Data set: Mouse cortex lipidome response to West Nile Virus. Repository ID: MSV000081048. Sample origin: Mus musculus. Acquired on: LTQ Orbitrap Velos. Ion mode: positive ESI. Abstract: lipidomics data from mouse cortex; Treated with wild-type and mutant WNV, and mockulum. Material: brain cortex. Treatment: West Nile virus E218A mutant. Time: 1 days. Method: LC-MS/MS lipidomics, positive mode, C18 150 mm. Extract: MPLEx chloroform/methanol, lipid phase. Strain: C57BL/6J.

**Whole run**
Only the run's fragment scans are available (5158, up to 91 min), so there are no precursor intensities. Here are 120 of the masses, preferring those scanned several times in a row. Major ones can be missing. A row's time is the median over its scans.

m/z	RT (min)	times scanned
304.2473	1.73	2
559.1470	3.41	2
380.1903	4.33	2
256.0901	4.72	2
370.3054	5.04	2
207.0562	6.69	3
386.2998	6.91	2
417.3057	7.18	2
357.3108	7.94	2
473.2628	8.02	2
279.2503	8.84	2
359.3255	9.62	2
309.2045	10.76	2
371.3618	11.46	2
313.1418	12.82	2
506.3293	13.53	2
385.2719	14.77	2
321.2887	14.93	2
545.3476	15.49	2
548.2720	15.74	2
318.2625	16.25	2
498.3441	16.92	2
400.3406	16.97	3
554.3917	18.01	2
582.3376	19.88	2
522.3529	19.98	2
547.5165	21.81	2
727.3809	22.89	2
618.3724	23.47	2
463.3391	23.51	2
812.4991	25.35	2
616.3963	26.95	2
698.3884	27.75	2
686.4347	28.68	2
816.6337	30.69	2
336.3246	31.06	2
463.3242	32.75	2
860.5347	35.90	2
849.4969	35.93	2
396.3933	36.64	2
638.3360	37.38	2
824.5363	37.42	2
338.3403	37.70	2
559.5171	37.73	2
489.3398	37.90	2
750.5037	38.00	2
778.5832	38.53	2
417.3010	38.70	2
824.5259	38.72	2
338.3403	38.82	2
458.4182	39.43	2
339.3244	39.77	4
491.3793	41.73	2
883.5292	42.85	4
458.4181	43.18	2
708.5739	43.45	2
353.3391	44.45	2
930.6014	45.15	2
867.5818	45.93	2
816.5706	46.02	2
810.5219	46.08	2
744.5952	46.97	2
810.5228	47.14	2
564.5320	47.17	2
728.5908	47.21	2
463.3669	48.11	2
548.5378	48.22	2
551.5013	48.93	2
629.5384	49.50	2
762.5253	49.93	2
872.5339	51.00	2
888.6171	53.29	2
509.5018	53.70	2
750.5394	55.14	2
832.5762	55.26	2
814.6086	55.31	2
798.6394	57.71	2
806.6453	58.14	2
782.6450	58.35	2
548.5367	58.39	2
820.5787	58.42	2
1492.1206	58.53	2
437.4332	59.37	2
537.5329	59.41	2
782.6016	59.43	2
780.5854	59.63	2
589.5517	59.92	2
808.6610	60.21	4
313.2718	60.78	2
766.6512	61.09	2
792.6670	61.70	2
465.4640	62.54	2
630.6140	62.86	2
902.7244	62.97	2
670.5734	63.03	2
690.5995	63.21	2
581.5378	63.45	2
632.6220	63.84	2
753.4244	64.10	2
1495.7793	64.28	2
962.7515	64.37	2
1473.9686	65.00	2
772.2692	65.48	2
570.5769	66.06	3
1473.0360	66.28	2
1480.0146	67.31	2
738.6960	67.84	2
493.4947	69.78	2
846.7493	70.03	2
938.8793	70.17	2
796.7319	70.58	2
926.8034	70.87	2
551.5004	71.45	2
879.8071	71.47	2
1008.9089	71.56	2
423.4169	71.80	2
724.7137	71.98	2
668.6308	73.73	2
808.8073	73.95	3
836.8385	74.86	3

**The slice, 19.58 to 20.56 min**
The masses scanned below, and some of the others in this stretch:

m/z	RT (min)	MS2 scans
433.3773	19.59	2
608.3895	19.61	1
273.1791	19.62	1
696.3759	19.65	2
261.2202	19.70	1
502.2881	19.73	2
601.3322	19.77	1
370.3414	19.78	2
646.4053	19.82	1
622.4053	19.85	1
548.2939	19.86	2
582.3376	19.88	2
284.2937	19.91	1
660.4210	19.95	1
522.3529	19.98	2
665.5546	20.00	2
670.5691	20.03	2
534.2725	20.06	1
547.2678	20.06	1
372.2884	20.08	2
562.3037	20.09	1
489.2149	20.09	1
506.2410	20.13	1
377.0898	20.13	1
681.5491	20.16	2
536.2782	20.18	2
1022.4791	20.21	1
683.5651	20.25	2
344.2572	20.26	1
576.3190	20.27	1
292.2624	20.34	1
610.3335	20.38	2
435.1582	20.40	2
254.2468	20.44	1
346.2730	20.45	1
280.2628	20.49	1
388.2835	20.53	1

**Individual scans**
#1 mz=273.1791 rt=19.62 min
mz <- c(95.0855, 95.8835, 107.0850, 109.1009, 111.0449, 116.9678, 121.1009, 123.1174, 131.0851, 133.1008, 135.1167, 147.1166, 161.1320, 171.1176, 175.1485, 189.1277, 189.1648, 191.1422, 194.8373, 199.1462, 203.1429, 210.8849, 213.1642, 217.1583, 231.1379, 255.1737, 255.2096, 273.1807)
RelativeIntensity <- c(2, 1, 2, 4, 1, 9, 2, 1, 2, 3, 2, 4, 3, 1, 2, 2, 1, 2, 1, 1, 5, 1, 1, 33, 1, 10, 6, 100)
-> Low-mass fragments fit 135.1167 C10H15+, 121.1009 C9H13+, 109.1009 C8H13+, 95.0855 C7H11+.

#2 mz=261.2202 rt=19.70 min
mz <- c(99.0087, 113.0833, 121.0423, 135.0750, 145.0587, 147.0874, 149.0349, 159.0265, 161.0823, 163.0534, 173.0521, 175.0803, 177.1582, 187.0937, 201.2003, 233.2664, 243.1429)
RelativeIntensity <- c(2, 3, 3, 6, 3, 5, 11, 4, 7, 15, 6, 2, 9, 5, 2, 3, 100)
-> Composition C18H29O+; not identified further. A better scan would help confirm this. Much of the strong signal is not assigned to this ion.

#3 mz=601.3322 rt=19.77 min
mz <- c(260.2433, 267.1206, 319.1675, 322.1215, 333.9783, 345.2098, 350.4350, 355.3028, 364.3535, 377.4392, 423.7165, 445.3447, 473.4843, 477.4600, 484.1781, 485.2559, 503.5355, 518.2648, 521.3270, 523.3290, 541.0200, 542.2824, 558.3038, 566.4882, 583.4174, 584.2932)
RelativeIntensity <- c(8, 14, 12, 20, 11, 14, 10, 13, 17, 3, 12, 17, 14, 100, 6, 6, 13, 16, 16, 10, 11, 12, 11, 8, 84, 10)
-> Best ion formula, uncertain: C27H54O12P+. Another ion of the same compound would help confirm this.

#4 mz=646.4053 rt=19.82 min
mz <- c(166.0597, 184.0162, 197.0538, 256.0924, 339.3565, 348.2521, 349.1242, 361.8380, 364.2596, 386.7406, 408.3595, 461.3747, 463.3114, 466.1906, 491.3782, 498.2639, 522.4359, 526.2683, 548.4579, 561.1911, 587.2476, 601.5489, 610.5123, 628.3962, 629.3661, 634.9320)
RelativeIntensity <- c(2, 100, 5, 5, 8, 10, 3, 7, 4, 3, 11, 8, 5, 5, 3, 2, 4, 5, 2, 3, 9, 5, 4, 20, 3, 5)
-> Losses from the precursor: H2O to 628.3962. Formula candidates: C33H61NO9P+ 0.96. The first would be C33H60NO9P as [M+H]+. Assuming C33H61NO9P+: peaks explained: 628.3962 C33H59NO8P+, 461.3747 C26H54O4P+, 408.3595 C22H51NO3P+, 364.2596 C18H39NO4P+, 348.2521 C21H34NO3+, 184.0162 C7H7NO3P+.

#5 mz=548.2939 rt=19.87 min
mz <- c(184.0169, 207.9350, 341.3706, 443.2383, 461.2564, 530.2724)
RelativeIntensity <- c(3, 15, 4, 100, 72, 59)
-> Composition C24H48NNaO9P+; not identified further. A better scan would help confirm this.

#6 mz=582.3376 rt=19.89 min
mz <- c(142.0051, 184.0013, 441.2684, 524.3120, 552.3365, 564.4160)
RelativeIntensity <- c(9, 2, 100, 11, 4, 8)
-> Composition C27H53NO10P+; not identified further. A better scan would help confirm this.

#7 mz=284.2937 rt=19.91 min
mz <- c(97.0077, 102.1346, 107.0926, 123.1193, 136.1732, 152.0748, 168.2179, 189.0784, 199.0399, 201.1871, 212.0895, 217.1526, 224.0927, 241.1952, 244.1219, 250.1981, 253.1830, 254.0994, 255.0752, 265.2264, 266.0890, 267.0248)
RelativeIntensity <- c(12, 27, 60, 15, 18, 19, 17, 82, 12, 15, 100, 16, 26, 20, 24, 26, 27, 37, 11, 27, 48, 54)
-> Best ion formula, uncertain: C18H38NO+.

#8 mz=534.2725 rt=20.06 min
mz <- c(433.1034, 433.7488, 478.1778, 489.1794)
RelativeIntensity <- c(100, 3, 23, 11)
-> Best ion formula, uncertain: C34H36N3O3+. A better scan would help confirm this. Much of the strong signal is not assigned to this ion.

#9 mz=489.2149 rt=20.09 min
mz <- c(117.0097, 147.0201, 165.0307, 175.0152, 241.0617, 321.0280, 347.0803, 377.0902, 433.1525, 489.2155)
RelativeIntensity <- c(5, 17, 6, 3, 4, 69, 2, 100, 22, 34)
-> Losses from the precursor: C4H8 to 433.1525. Formula candidates: C23H39O7P2+ 0.30.

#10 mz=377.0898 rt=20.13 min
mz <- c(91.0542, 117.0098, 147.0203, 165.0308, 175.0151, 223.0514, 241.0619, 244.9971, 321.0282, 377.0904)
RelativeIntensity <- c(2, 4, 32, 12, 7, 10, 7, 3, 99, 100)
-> Reads as metal adduct ion. (p = 0.66)

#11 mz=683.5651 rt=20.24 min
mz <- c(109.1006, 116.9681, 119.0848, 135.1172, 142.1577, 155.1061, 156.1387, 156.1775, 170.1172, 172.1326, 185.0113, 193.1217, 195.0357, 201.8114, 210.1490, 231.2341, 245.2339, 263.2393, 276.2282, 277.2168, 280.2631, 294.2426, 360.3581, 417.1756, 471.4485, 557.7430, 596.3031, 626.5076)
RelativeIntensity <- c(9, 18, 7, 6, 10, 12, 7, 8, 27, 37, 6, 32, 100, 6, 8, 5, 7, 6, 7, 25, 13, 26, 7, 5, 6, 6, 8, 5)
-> Low-mass fragments fit 156.1387 C9H18NO+, 135.1172 C10H15+, 119.0848 C9H11+, 109.1006 C8H13+.

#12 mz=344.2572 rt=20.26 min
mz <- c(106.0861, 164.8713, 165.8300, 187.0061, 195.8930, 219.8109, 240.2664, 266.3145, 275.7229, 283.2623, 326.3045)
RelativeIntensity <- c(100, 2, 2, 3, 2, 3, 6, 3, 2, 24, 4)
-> Low-mass fragments fit 106.0861 C4H12NO2+. Formula candidates: C22H34NO2+ 0.09.

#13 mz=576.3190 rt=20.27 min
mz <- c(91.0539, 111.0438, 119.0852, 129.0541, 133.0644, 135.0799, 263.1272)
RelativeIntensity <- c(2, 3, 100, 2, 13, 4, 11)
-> Low-mass fragments fit 119.0852 C9H11+. Formula candidates: C24H50NO14+ 0.41.

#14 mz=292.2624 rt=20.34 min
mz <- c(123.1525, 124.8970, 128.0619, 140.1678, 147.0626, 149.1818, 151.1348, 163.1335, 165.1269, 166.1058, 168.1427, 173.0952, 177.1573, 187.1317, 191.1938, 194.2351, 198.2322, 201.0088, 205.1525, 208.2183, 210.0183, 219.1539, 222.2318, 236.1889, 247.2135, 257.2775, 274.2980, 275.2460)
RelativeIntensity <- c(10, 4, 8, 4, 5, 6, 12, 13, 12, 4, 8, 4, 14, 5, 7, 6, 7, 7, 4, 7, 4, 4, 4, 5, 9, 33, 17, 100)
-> Best ion formula, uncertain: C19H34NO+. Much of the strong signal is not assigned to this ion.

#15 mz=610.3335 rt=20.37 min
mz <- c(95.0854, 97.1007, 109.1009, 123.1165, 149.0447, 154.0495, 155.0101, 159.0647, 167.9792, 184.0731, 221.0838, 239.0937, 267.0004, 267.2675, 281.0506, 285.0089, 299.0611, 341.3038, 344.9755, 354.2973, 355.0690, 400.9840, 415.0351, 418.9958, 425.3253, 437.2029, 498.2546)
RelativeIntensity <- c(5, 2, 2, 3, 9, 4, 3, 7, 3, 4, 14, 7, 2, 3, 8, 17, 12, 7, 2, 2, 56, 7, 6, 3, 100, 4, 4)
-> Reads as siloxane background ion. (p = 0.95)

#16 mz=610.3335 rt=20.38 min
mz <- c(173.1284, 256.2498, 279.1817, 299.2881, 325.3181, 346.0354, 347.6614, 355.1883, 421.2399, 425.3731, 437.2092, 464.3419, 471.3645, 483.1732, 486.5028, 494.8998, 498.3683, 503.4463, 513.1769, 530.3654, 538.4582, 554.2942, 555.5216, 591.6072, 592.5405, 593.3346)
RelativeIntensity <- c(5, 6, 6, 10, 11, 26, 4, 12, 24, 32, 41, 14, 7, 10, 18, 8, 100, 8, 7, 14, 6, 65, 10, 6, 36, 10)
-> Reads as siloxane background ion. A better scan would help confirm this. (p = 0.93)

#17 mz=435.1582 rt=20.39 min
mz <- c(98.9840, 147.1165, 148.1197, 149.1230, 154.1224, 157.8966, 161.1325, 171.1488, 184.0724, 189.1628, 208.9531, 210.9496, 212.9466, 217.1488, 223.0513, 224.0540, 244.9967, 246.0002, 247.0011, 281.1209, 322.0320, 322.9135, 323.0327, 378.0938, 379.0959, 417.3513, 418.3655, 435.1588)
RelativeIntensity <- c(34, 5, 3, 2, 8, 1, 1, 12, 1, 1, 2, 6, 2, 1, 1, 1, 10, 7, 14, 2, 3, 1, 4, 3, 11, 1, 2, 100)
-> Losses from the precursor: C4H8 to 379.0959. Low-mass fragments fit 154.1224 C9H16NO+, 147.1165 C11H15+.

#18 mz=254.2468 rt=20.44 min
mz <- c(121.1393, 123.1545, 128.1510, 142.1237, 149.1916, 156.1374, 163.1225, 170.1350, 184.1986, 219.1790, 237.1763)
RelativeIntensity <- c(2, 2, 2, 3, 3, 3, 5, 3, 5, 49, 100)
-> Composition C16H32NO+; not identified further. A better scan would help confirm this. Much of the strong signal is not assigned to this ion.

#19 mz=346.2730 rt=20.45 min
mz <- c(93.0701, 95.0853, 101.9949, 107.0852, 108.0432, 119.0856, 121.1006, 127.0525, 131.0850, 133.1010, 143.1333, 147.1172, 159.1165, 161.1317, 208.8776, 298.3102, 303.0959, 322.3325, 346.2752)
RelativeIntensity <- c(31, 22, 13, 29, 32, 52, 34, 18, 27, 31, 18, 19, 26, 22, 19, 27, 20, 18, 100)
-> Composition C22H36NO2+; not identified further. (p = 0.98).
Peak assignments:
  93.0701 C7H9+
  95.0853 C7H11+
  107.0852 C8H11+
  108.0432 C6H6NO+
  119.0856 C9H11+
  121.1006 C9H13+
  131.0850 C10H11+
  133.1010 C10H13+
  147.1172 C11H15+
  159.1165 C12H15+
  161.1317 C12H17+
  346.2752 precursor

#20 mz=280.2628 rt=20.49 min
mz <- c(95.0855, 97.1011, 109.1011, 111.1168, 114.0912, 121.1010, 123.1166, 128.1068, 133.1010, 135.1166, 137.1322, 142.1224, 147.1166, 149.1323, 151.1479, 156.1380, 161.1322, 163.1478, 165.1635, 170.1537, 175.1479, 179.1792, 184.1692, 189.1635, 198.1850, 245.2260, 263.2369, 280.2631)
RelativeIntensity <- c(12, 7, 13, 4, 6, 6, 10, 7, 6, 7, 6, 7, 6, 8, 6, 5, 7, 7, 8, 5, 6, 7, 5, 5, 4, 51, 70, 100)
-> Ion C18H34NO+, likely [M+H]+ of C18H33NO; structure open. (p = 0.88). Likely class: Fatty Acyls.
Peak assignments:
  95.0855 C7H11+
  97.1011 C7H13+
  109.1011 C8H13+
  111.1168 C8H15+
  114.0912 C6H12NO+
  121.1010 C9H13+
  123.1166 C9H15+
  128.1068 C7H14NO+
  133.1010 C10H13+
  135.1166 C10H15+
  137.1322 C10H17+
  142.1224 C8H16NO+
  147.1166 C11H15+
  149.1323 C11H17+
  151.1479 C11H19+
  156.1380 C9H18NO+
  163.1478 C12H19+
  165.1635 C12H21+
  170.1537 C10H20NO+
  179.1792 C13H23+
  184.1692 C11H22NO+ (C7H12 lost)
  198.1850 C12H24NO+ (C6H10 lost)
  245.2260 C18H29+ (H2O + NH3 lost)
  263.2369 C18H31O+ (NH3 lost)
  280.2631 precursor

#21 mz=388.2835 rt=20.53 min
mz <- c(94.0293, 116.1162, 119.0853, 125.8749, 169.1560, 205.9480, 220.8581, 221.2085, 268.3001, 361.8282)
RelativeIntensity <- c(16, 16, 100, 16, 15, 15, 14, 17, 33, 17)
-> Best ion formula, uncertain: C24H38NO3+.

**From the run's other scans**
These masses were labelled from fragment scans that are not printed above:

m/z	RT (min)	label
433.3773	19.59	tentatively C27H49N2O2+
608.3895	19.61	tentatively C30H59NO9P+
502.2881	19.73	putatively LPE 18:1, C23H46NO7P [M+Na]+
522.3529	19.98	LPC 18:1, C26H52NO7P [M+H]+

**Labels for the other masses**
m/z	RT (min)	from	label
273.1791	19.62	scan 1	unlabelled
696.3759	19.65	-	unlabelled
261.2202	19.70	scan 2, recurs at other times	probably C18H29O+ (the spectrum may be mixed) (perhaps background, or a peak's tail)
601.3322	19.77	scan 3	tentatively C27H54O12P+
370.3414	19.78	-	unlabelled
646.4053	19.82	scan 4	unlabelled
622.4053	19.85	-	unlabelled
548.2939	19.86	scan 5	probably C24H48NNaO9P+
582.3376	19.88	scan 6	probably C27H53NO10P+
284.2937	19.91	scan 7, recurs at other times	tentatively C18H38NO+ (perhaps background, or a peak's tail)
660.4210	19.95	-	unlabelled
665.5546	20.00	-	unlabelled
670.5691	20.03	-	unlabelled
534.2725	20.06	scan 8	tentatively C34H36N3O3+ (the spectrum may be mixed)
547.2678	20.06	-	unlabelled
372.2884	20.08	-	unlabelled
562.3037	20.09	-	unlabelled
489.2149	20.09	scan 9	unlabelled
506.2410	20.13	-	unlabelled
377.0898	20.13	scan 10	probably a metal adduct ion
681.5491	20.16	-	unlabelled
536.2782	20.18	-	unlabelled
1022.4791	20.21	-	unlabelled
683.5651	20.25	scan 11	unlabelled
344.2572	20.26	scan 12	unlabelled
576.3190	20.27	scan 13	unlabelled
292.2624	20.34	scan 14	tentatively C19H34NO+ (the spectrum may be mixed)
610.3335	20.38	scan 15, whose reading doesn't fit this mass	unlabelled
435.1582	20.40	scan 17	unlabelled
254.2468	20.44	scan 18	probably C16H32NO+ (the spectrum may be mixed)
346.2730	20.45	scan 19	C22H36NO2+
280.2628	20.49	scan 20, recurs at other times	probably C18H33NO [M+H]+ (perhaps background, or a peak's tail)
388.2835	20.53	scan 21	tentatively C24H38NO3+